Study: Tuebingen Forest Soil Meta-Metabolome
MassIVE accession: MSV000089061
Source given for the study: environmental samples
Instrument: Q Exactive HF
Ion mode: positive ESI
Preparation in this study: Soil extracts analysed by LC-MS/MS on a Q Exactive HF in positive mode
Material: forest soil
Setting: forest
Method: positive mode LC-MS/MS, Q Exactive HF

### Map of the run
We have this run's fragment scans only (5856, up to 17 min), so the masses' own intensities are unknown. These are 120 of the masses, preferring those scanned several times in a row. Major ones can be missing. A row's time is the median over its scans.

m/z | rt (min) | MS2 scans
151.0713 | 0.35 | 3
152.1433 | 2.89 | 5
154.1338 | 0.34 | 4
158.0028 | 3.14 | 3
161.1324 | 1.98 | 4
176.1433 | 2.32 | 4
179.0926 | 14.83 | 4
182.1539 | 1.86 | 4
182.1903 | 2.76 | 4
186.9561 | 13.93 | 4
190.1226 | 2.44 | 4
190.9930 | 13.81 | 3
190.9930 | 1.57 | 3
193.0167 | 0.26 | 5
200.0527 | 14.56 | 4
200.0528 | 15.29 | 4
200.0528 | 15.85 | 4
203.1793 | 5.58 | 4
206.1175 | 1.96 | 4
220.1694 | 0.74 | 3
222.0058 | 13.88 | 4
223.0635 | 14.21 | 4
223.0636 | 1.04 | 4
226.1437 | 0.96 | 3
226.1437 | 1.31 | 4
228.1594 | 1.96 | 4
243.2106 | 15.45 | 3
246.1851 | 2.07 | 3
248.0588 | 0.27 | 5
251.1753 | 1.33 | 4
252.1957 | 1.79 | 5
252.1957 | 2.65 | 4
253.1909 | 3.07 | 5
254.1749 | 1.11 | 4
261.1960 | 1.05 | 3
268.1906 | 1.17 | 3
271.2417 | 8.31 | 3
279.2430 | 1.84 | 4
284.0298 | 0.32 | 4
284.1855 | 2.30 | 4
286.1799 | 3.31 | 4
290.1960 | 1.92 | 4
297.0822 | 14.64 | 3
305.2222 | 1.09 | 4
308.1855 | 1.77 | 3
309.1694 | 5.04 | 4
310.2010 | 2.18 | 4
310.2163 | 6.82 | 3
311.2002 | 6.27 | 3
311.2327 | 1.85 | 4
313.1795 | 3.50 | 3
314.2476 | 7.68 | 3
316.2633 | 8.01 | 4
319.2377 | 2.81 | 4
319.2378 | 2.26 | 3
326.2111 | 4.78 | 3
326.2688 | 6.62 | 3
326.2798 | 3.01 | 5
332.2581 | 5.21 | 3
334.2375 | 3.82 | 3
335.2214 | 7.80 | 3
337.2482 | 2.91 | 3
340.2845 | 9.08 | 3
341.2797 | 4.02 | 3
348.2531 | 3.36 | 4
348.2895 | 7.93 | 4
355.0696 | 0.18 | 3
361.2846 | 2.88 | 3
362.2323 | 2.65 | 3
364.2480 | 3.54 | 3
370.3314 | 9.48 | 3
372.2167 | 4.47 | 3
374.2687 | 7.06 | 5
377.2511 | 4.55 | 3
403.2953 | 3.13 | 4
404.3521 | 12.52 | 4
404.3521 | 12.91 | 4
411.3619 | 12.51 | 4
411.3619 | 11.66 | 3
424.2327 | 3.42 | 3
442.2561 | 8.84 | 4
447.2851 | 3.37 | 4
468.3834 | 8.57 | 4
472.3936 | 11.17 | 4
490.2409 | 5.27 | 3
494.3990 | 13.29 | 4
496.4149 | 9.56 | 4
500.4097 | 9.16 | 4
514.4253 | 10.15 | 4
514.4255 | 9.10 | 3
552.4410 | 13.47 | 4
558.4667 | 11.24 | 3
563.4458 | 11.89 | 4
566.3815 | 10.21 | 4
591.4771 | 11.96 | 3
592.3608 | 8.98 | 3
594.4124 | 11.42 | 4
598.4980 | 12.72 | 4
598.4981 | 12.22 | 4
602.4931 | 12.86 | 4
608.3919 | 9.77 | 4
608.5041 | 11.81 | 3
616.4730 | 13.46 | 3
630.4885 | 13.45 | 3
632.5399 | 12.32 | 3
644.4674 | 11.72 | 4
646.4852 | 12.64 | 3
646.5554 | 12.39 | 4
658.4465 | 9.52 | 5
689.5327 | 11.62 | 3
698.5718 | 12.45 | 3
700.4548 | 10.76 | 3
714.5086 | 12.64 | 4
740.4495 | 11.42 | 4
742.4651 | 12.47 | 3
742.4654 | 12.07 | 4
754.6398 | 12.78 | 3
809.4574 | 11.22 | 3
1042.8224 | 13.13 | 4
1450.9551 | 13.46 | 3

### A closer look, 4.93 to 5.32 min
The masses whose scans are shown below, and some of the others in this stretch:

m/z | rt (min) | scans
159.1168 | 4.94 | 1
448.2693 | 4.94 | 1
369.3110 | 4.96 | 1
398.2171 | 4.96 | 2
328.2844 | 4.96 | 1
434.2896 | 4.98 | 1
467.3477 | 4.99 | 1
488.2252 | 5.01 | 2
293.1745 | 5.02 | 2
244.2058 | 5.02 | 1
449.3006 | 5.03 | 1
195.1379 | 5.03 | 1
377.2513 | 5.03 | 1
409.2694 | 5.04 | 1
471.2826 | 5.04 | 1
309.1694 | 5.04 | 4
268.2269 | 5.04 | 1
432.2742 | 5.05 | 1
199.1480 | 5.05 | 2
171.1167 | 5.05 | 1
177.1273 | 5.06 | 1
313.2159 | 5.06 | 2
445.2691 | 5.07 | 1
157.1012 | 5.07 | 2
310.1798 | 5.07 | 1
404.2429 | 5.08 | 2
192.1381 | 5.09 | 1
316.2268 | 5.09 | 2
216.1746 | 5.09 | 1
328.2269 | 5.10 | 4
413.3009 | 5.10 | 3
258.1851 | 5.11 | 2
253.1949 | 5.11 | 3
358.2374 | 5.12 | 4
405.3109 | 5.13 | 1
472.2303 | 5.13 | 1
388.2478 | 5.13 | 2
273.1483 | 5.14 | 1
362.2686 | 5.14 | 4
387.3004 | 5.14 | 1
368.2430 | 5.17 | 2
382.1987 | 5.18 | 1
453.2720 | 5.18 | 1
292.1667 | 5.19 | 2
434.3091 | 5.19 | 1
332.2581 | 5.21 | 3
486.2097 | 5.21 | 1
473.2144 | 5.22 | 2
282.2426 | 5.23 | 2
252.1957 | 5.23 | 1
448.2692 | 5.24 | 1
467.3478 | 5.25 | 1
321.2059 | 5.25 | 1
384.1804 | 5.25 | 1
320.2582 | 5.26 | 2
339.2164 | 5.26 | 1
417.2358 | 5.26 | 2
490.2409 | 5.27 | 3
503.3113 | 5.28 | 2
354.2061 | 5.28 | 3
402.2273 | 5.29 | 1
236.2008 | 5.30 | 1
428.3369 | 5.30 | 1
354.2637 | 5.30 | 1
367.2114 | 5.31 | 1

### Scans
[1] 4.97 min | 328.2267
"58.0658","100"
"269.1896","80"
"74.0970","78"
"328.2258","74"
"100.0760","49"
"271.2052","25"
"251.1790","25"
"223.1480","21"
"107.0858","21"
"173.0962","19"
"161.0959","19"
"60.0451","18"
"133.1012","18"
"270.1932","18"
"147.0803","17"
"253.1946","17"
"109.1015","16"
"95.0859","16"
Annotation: Ion formula probably C21H30NO2+.
Fragment ions: m/z 58.0658 C3H8N+; m/z 60.0451 C2H6NO+; m/z 74.0970 C4H12N+; m/z 95.0859 C7H11+; m/z 100.0760 C5H10NO+; m/z 107.0858 C8H11+; m/z 109.1015 C8H13+; m/z 147.0803 C10H11O+; m/z 161.0959 C11H13O+; m/z 173.0962 C12H13O+; m/z 223.1480 C17H19+; m/z 251.1790 C19H23+; m/z 253.1946 C19H25+; m/z 269.1896 C19H25O+; m/z 271.2052 C19H27O+; m/z 328.2258 C21H30NO2+ (precursor)

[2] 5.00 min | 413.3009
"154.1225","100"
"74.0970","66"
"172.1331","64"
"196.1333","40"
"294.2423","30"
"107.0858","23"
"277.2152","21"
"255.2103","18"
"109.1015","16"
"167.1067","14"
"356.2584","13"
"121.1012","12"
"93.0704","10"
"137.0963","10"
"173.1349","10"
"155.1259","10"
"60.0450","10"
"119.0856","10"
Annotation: Ion formula probably C22H41N2O5+. Another ion of the same compound would help confirm this.
Fragment ions: m/z 60.0450 C2H6NO+; m/z 74.0970 C4H12N+; m/z 93.0704 C7H9+; m/z 107.0858 C8H11+; m/z 109.1015 C8H13+; m/z 119.0856 C9H11+; m/z 137.0963 C9H13O+; m/z 154.1225 C9H16NO+; m/z 167.1067 C10H15O2+; m/z 172.1331 C9H18NO2+; m/z 196.1333 C11H18NO2+; m/z 255.2103 C19H27+; m/z 294.2423 C18H32NO2+

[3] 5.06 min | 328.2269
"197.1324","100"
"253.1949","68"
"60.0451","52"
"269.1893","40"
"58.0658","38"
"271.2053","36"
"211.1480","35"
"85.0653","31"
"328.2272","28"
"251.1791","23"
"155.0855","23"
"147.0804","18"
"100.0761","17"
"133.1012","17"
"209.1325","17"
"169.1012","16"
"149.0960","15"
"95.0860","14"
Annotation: Ion formula probably C21H30NO2+. This scan alone may not settle the call.
Fragment ions: m/z 58.0658 C3H8N+; m/z 60.0451 C2H6NO+; m/z 85.0653 C5H9O+; m/z 95.0860 C7H11+; m/z 100.0761 C5H10NO+; m/z 147.0804 C10H11O+; m/z 149.0960 C10H13O+; m/z 155.0855 C12H11+; m/z 169.1012 C13H13+; m/z 197.1324 C15H17+; m/z 209.1325 C16H17+; m/z 211.1480 C16H19+; m/z 251.1791 C19H23+; m/z 253.1949 C19H25+; m/z 269.1893 C19H25O+; m/z 271.2053 C19H27O+; m/z 328.2272 C21H30NO2+ (precursor)

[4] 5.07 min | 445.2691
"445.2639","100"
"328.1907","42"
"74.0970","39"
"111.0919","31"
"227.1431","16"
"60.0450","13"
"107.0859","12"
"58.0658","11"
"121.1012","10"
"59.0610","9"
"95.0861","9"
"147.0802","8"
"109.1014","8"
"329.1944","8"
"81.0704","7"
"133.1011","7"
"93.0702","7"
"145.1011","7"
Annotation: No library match. No formula scored well. Small ions: 147.0802 C10H11O+, 111.0919 C6H11N2+, 109.1014 C8H13+, 107.0859 C8H11+, 95.0861 C7H11+, 93.0702 C7H9+, 81.0704 C6H9+.

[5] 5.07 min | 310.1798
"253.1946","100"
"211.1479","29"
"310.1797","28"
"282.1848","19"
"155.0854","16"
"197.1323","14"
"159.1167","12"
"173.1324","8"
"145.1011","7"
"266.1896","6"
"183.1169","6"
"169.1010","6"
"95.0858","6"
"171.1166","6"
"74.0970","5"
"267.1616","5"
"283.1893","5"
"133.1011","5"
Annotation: Ion formula probably C20H24NO2+.

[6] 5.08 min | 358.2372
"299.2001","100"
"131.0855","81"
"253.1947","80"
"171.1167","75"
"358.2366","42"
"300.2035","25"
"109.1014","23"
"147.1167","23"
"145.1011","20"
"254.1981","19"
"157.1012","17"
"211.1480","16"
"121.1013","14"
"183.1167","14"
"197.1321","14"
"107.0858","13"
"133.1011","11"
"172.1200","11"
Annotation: Composition C22H32NO3+; not identified further. Class: Prenol lipids.
Fragment ions: m/z 107.0858 C8H11+; m/z 109.1014 C8H13+; m/z 183.1167 C14H15+; m/z 197.1321 C15H17+; m/z 211.1480 C16H19+; m/z 253.1947 C19H25+; m/z 299.2001 C20H27O2+; m/z 358.2366 C22H32NO3+ (precursor)

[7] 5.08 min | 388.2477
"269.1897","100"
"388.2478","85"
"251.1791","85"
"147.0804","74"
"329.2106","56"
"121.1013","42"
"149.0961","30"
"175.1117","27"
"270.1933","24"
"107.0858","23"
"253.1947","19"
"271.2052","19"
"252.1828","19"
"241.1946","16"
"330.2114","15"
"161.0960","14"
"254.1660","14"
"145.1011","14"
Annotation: Ion formula probably C23H34NO4+.
Fragment ions: m/z 107.0858 C8H11+; m/z 147.0804 C10H11O+; m/z 149.0961 C10H13O+; m/z 161.0960 C11H13O+; m/z 175.1117 C12H15O+; m/z 241.1946 C18H25+; m/z 251.1791 C19H23+; m/z 253.1947 C19H25+; m/z 254.1660 C18H22O+•; m/z 269.1897 C19H25O+; m/z 271.2052 C19H27O+; m/z 329.2106 C21H29O3+; m/z 388.2478 C23H34NO4+ (precursor)

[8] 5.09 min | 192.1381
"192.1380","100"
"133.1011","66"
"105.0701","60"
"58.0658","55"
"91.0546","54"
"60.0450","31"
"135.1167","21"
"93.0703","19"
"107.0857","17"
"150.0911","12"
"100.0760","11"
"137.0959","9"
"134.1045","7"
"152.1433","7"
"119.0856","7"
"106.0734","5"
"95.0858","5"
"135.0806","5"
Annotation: C12H18NO+; most likely C12H17NO as [M+H]+. No structure assigned.
Fragment ions: m/z 58.0658 C3H8N+; m/z 60.0450 C2H6NO+; m/z 91.0546 C7H7+; m/z 93.0703 C7H9+; m/z 95.0858 C7H11+; m/z 100.0760 C5H10NO+; m/z 105.0701 C8H9+; m/z 107.0857 C8H11+; m/z 119.0856 C9H11+; m/z 135.0806 C9H11O+; m/z 137.0959 C9H13O+; m/z 150.0911 C9H12NO+; m/z 192.1380 C12H18NO+ (precursor)

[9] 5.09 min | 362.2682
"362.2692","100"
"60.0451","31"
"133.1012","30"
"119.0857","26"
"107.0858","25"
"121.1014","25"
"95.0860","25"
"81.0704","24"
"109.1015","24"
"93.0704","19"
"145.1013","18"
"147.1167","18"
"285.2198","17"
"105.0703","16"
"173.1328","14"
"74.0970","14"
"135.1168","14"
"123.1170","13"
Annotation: Composition C22H36NO3+; not identified further.
Fragment ions: m/z 60.0451 C2H6NO+; m/z 74.0970 C4H12N+; m/z 81.0704 C6H9+; m/z 93.0704 C7H9+; m/z 95.0860 C7H11+; m/z 105.0703 C8H9+; m/z 107.0858 C8H11+; m/z 109.1015 C8H13+; m/z 119.0857 C9H11+; m/z 362.2692 C22H36NO3+ (precursor)

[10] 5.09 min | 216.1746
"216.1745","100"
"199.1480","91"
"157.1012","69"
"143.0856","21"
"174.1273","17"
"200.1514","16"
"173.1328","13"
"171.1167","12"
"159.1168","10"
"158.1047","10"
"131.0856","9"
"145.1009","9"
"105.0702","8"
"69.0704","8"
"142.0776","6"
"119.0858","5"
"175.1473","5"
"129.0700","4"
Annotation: Composition C15H22N+; not identified further.
Fragment ions: m/z 69.0704 C5H9+; m/z 105.0702 C8H9+; m/z 119.0858 C9H11+; m/z 129.0700 C10H9+; m/z 143.0856 C11H11+; m/z 174.1273 C12H16N+; m/z 175.1473 C13H19+; m/z 199.1480 C15H19+; m/z 216.1745 C15H22N+ (precursor)

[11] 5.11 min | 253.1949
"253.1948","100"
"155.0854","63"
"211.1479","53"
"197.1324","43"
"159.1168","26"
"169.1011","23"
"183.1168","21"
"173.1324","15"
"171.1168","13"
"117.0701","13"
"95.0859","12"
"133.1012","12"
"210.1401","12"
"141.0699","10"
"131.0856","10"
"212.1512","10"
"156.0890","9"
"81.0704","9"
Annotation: Composition C19H25+; not identified further.
Fragment ions: m/z 81.0704 C6H9+; m/z 95.0859 C7H11+; m/z 117.0701 C9H9+; m/z 141.0699 C11H9+; m/z 155.0854 C12H11+; m/z 169.1011 C13H13+; m/z 183.1168 C14H15+; m/z 197.1324 C15H17+; m/z 210.1401 C16H18+•; m/z 211.1479 C16H19+; m/z 253.1948 C19H25+ (precursor)

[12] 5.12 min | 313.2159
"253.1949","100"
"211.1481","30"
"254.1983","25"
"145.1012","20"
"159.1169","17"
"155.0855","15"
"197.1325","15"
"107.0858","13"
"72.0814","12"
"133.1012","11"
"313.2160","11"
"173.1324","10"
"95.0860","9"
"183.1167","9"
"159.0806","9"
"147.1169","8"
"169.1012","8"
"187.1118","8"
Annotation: Composition C21H29O2+; not identified further.
Fragment ions: m/z 95.0860 C7H11+; m/z 107.0858 C8H11+; m/z 155.0855 C12H11+; m/z 159.0806 C11H11O+; m/z 169.1012 C13H13+; m/z 183.1167 C14H15+; m/z 187.1118 C13H15O+; m/z 197.1325 C15H17+; m/z 211.1481 C16H19+; m/z 253.1949 C19H25+; m/z 313.2160 C21H29O2+ (precursor)

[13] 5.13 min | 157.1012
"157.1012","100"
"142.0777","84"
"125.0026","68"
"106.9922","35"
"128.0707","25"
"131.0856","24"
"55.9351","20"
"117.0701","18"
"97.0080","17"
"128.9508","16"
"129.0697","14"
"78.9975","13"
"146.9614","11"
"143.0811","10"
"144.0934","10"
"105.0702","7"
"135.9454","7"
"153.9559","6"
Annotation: Composition C12H13+; not identified further. May be an in-source fragment.

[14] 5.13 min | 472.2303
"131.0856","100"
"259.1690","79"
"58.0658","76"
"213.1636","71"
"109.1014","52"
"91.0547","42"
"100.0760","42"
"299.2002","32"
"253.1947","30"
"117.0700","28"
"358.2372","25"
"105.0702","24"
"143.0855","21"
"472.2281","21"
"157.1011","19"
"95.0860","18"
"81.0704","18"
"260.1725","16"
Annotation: Ion formula probably C24H35NNaO7+. Another ion of the same compound would help confirm this.
Fragment ions: m/z 58.0658 C3H8N+; m/z 81.0704 C6H9+; m/z 91.0547 C7H7+; m/z 95.0860 C7H11+; m/z 100.0760 C5H10NO+; m/z 105.0702 C8H9+; m/z 109.1014 C8H13+; m/z 117.0700 C9H9+; m/z 143.0855 C11H11+; m/z 213.1636 C16H21+; m/z 253.1947 C19H25+; m/z 259.1690 C17H23O2+; m/z 299.2002 C20H27O2+; m/z 358.2372 C22H32NO3+; m/z 472.2281 C24H35NNaO7+ (precursor)

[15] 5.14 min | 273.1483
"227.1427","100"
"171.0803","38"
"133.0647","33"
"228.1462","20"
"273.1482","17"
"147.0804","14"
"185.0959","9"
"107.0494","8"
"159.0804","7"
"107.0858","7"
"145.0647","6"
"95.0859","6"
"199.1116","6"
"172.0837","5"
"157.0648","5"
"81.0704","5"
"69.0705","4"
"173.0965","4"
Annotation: Composition C17H21O3+; not identified further.
Fragment ions: m/z 69.0705 C5H9+; m/z 81.0704 C6H9+; m/z 95.0859 C7H11+; m/z 107.0494 C7H7O+; m/z 107.0858 C8H11+; m/z 133.0647 C9H9O+; m/z 145.0647 C10H9O+; m/z 147.0804 C10H11O+; m/z 157.0648 C11H9O+; m/z 159.0804 C11H11O+; m/z 171.0803 C12H11O+; m/z 173.0965 C12H13O+; m/z 185.0959 C13H13O+; m/z 199.1116 C14H15O+; m/z 227.1427 C16H19O+; m/z 273.1482 C17H21O3+ (precursor)

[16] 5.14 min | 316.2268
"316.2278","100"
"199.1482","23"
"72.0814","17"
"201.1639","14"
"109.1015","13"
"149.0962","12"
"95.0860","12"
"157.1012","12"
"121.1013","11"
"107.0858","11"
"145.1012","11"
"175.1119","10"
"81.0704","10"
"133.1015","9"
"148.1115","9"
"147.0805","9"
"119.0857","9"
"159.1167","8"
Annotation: Composition C20H30NO2+; not identified further.
Fragment ions: m/z 72.0814 C4H10N+; m/z 81.0704 C6H9+; m/z 95.0860 C7H11+; m/z 107.0858 C8H11+; m/z 109.1015 C8H13+; m/z 119.0857 C9H11+; m/z 147.0805 C10H11O+; m/z 148.1115 C10H14N+; m/z 149.0962 C10H13O+; m/z 175.1119 C12H15O+; m/z 199.1482 C15H19+; m/z 201.1639 C15H21+; m/z 316.2278 C20H30NO2+ (precursor)

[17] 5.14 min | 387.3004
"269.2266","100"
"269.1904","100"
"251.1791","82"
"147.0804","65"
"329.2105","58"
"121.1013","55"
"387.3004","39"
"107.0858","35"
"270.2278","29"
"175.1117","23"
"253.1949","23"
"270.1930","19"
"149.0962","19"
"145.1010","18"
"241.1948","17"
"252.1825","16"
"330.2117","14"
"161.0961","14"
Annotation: Composition C24H39N2O2+; not identified further. Another ion of the same compound would help confirm this.
Fragment ions: m/z 107.0858 C8H11+; m/z 147.0804 C10H11O+; m/z 149.0962 C10H13O+; m/z 161.0961 C11H13O+; m/z 175.1117 C12H15O+; m/z 241.1948 C18H25+; m/z 253.1949 C19H25+; m/z 269.1904 C19H25O+; m/z 269.2266 C20H29+; m/z 387.3004 C24H39N2O2+ (precursor)

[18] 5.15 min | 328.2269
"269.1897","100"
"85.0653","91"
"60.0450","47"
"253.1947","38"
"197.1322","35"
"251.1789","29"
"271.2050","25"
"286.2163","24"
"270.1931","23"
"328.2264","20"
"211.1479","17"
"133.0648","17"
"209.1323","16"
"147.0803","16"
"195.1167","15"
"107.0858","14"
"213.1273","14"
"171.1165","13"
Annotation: Ion formula probably C21H30NO2+. This scan alone may not settle the call.
Fragment ions: m/z 60.0450 C2H6NO+; m/z 85.0653 C5H9O+; m/z 107.0858 C8H11+; m/z 133.0648 C9H9O+; m/z 147.0803 C10H11O+; m/z 195.1167 C15H15+; m/z 197.1322 C15H17+; m/z 209.1323 C16H17+; m/z 211.1479 C16H19+; m/z 213.1273 C15H17O+; m/z 251.1789 C19H23+; m/z 253.1947 C19H25+; m/z 269.1897 C19H25O+; m/z 271.2050 C19H27O+; m/z 286.2163 C19H28NO+; m/z 328.2264 C21H30NO2+ (precursor)

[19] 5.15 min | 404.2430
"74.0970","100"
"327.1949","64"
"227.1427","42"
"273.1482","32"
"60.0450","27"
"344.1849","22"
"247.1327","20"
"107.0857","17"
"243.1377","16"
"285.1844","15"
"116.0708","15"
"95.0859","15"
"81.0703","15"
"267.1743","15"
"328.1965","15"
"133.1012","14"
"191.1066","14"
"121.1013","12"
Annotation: Ion formula probably C23H34NO5+.
Fragment ions: m/z 60.0450 C2H6NO+; m/z 74.0970 C4H12N+; m/z 81.0703 C6H9+; m/z 95.0859 C7H11+; m/z 107.0857 C8H11+; m/z 116.0708 C5H10NO2+; m/z 191.1066 C12H15O2+; m/z 227.1427 C16H19O+; m/z 243.1377 C16H19O2+; m/z 247.1327 C15H19O3+; m/z 267.1743 C19H23O+; m/z 273.1482 C17H21O3+; m/z 285.1844 C19H25O2+; m/z 327.1949 C21H27O3+

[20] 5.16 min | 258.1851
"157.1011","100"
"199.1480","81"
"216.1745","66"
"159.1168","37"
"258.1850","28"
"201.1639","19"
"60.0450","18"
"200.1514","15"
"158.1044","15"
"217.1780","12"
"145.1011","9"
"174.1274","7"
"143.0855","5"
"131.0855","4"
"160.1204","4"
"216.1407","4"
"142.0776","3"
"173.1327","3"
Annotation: Composition C17H24NO+; not identified further.
Fragment ions: m/z 60.0450 C2H6NO+; m/z 143.0855 C11H11+; m/z 174.1274 C12H16N+; m/z 199.1480 C15H19+; m/z 201.1639 C15H21+; m/z 216.1745 C15H22N+; m/z 258.1850 C17H24NO+ (precursor)

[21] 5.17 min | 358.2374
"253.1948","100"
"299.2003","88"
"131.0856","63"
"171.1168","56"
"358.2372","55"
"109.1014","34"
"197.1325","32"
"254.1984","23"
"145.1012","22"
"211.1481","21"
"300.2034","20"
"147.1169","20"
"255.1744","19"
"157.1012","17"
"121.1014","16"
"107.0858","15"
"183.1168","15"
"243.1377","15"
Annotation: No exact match. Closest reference: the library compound, C=CC1(C)C=C2C(O)CC3C(C)(C(=O)O)CCCC3(C)C2CC1 ([M+CH3CN+H]+ 360.2533), shifted by -2.0157 (-H2). (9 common, 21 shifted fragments) That gives C20H28O3 ([M+CH3CN+H]+). Likely change: two fewer hydrogens (one more ring or double bond). The link is tentative.
Fragment ions: m/z 107.0858 C8H11+; m/z 109.1014 C8H13+; m/z 183.1168 C14H15+; m/z 197.1325 C15H17+; m/z 211.1481 C16H19+; m/z 243.1377 C16H19O2+; m/z 253.1948 C19H25+; m/z 299.2003 C20H27O2+; m/z 358.2372 C22H32NO3+ (precursor)

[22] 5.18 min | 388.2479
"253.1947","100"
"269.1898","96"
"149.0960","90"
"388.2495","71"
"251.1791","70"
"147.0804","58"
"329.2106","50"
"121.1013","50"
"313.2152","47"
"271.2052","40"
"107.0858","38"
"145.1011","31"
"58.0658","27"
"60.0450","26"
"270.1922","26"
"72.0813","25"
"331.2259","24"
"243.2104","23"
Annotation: Ion formula probably C23H34NO4+. This scan alone may not settle the call.
Fragment ions: m/z 58.0658 C3H8N+; m/z 60.0450 C2H6NO+; m/z 72.0813 C4H10N+; m/z 107.0858 C8H11+; m/z 147.0804 C10H11O+; m/z 149.0960 C10H13O+; m/z 243.2104 C18H27+; m/z 251.1791 C19H23+; m/z 253.1947 C19H25+; m/z 269.1898 C19H25O+; m/z 271.2052 C19H27O+; m/z 329.2106 C21H29O3+; m/z 388.2495 C23H34NO4+ (precursor)

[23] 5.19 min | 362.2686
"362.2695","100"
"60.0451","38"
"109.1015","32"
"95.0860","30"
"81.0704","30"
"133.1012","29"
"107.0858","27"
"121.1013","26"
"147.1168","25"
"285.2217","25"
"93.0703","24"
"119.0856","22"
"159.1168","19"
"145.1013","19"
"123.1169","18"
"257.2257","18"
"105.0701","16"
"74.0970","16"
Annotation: Composition C22H36NO3+; not identified further.
Fragment ions: m/z 60.0451 C2H6NO+; m/z 74.0970 C4H12N+; m/z 81.0704 C6H9+; m/z 93.0703 C7H9+; m/z 95.0860 C7H11+; m/z 105.0701 C8H9+; m/z 107.0858 C8H11+; m/z 109.1015 C8H13+; m/z 119.0856 C9H11+; m/z 257.2257 C19H29+; m/z 285.2217 C20H29O+; m/z 362.2695 C22H36NO3+ (precursor)

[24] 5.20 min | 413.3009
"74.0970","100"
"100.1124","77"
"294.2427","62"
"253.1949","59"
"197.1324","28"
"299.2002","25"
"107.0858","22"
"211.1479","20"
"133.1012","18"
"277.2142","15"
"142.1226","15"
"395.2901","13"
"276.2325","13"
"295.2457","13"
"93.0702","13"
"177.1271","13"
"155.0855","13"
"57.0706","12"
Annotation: Ion formula probably C22H41N2O5+. This spectrum alone may not be enough to confirm it.
Fragment ions: m/z 57.0706 C4H9+; m/z 74.0970 C4H12N+; m/z 93.0702 C7H9+; m/z 100.1124 C6H14N+; m/z 107.0858 C8H11+; m/z 142.1226 C8H16NO+; m/z 155.0855 C12H11+; m/z 177.1271 C12H17O+; m/z 197.1324 C15H17+; m/z 211.1479 C16H19+; m/z 253.1949 C19H25+; m/z 276.2325 C18H30NO+; m/z 294.2427 C18H32NO2+; m/z 299.2002 C20H27O2+; m/z 395.2901 C22H39N2O4+

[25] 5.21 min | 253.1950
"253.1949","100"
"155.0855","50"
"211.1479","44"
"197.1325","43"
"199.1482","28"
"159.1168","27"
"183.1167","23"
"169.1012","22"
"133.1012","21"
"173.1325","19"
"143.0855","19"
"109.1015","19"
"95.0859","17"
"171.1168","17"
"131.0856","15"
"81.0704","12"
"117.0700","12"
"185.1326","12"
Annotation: The ion is best explained as C19H25+.
Fragment ions: m/z 81.0704 C6H9+; m/z 95.0859 C7H11+; m/z 109.1015 C8H13+; m/z 117.0700 C9H9+; m/z 143.0855 C11H11+; m/z 155.0855 C12H11+; m/z 169.1012 C13H13+; m/z 183.1167 C14H15+; m/z 197.1325 C15H17+; m/z 199.1482 C15H19+; m/z 211.1479 C16H19+; m/z 253.1949 C19H25+ (precursor)

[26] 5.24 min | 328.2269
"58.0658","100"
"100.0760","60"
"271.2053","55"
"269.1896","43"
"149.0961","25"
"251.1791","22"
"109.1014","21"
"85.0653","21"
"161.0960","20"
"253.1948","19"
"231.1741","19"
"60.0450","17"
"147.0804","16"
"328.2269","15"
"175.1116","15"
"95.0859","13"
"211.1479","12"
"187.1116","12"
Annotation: Ion formula probably C21H30NO2+.
Fragment ions: m/z 58.0658 C3H8N+; m/z 60.0450 C2H6NO+; m/z 85.0653 C5H9O+; m/z 95.0859 C7H11+; m/z 100.0760 C5H10NO+; m/z 109.1014 C8H13+; m/z 147.0804 C10H11O+; m/z 149.0961 C10H13O+; m/z 161.0960 C11H13O+; m/z 175.1116 C12H15O+; m/z 187.1116 C13H15O+; m/z 211.1479 C16H19+; m/z 231.1741 C16H23O+; m/z 251.1791 C19H23+; m/z 253.1948 C19H25+; m/z 269.1896 C19H25O+; m/z 271.2053 C19H27O+; m/z 328.2269 C21H30NO2+ (precursor)

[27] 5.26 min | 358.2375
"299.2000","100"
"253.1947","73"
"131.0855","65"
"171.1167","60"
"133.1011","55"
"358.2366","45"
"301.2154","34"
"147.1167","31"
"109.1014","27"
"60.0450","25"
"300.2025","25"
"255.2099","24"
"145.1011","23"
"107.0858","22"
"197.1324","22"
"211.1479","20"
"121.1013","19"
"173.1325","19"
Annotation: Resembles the [M+CH3CN+H]+ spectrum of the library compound (C=CC1(C)C=C2C(O)CC3C(C)(C(=O)O)CCCC3(C)C2CC1, m/z 360.2533); the precursor differs by -H2. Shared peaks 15, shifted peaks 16. Formula C20H28O3, [M+CH3CN+H]+. Treat the relationship as a lead only.
Fragment ions: m/z 107.0858 C8H11+; m/z 109.1014 C8H13+; m/z 197.1324 C15H17+; m/z 211.1479 C16H19+; m/z 253.1947 C19H25+; m/z 299.2000 C20H27O2+; m/z 358.2366 C22H32NO3+ (precursor)

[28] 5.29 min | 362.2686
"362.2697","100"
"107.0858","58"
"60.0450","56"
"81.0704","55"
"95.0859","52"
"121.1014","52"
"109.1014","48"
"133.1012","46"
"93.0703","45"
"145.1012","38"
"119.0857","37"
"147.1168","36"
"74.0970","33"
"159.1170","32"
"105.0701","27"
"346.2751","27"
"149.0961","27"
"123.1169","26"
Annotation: Composition C22H36NO3+; not identified further.
Fragment ions: m/z 60.0450 C2H6NO+; m/z 74.0970 C4H12N+; m/z 81.0704 C6H9+; m/z 93.0703 C7H9+; m/z 95.0859 C7H11+; m/z 105.0701 C8H9+; m/z 107.0858 C8H11+; m/z 109.1014 C8H13+; m/z 119.0857 C9H11+; m/z 149.0961 C10H13O+; m/z 362.2697 C22H36NO3+ (precursor)

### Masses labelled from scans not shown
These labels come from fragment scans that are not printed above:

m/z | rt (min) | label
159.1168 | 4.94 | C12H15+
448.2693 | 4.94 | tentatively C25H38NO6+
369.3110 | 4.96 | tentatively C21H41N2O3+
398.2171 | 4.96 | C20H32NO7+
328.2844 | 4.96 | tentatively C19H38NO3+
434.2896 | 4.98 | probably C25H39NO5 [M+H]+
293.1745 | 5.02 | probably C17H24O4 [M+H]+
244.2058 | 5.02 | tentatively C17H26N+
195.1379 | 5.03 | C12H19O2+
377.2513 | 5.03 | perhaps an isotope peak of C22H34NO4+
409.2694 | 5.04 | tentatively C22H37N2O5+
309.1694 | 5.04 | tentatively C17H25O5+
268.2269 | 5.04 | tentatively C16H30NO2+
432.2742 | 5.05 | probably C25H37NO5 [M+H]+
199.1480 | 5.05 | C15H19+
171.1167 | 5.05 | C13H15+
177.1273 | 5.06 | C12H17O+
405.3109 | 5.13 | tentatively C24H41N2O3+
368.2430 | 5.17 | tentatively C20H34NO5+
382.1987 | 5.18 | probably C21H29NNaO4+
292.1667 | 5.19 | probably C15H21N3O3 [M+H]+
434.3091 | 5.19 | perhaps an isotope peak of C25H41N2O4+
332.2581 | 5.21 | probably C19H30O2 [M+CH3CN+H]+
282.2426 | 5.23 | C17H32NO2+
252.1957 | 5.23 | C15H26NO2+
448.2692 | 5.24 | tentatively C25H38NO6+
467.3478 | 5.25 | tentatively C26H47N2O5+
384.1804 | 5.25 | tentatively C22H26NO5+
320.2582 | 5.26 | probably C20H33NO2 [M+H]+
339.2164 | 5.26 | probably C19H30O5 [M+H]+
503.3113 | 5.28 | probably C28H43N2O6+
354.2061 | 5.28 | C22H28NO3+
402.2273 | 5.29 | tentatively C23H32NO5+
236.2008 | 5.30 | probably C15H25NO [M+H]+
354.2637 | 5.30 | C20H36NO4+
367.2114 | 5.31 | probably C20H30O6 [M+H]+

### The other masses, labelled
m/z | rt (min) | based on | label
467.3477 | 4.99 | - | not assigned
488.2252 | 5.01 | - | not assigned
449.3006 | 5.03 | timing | probably [M+NH4]+ of the molecule that gives 432.2742 (C25H37NO5)
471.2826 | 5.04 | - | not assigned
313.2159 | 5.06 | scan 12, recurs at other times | C21H29O2+ (perhaps background, or a peak's tail)
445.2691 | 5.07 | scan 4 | not assigned
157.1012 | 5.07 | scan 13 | probably C12H13+
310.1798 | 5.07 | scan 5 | tentatively C20H24NO2+
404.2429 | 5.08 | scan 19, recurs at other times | tentatively C23H34NO5+ (perhaps background, or a peak's tail)
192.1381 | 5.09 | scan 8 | probably C12H17NO [M+H]+
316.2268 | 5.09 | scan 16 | C20H30NO2+
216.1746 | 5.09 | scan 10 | C15H22N+
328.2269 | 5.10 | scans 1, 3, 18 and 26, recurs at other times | tentatively C21H30NO2+ (perhaps background, or a peak's tail)
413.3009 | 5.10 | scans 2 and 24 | tentatively C22H41N2O5+
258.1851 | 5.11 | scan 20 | C17H24NO+
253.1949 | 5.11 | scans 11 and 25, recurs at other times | C19H25+ (perhaps background, or a peak's tail)
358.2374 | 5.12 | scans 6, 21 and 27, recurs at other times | probably C20H28O3 [M+CH3CN+H]+ (perhaps background, or a peak's tail)
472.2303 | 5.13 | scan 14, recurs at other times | tentatively C24H35NNaO7+ (perhaps background, or a peak's tail)
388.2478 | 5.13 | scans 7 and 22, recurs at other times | tentatively C23H34NO4+ (perhaps background, or a peak's tail)
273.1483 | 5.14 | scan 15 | C17H21O3+
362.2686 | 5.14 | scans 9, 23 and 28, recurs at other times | C22H36NO3+ (perhaps background, or a peak's tail)
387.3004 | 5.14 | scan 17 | probably C24H39N2O2+
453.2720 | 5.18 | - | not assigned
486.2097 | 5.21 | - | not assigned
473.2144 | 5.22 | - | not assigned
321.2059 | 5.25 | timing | probably [M+H-H2O]+ of the molecule that gives 339.2164 (C19H30O5)
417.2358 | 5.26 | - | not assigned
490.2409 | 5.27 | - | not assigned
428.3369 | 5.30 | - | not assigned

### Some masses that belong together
- At 5.05 min, 2 masses probably come from one molecule, C25H37NO5: 432.2742 [M+H]+ and 449.3006 [M+NH4]+.
- At 5.26 min, 2 masses probably come from one molecule, C19H30O5: 339.2164 [M+H]+ and 321.2059 [M+H-H2O]+.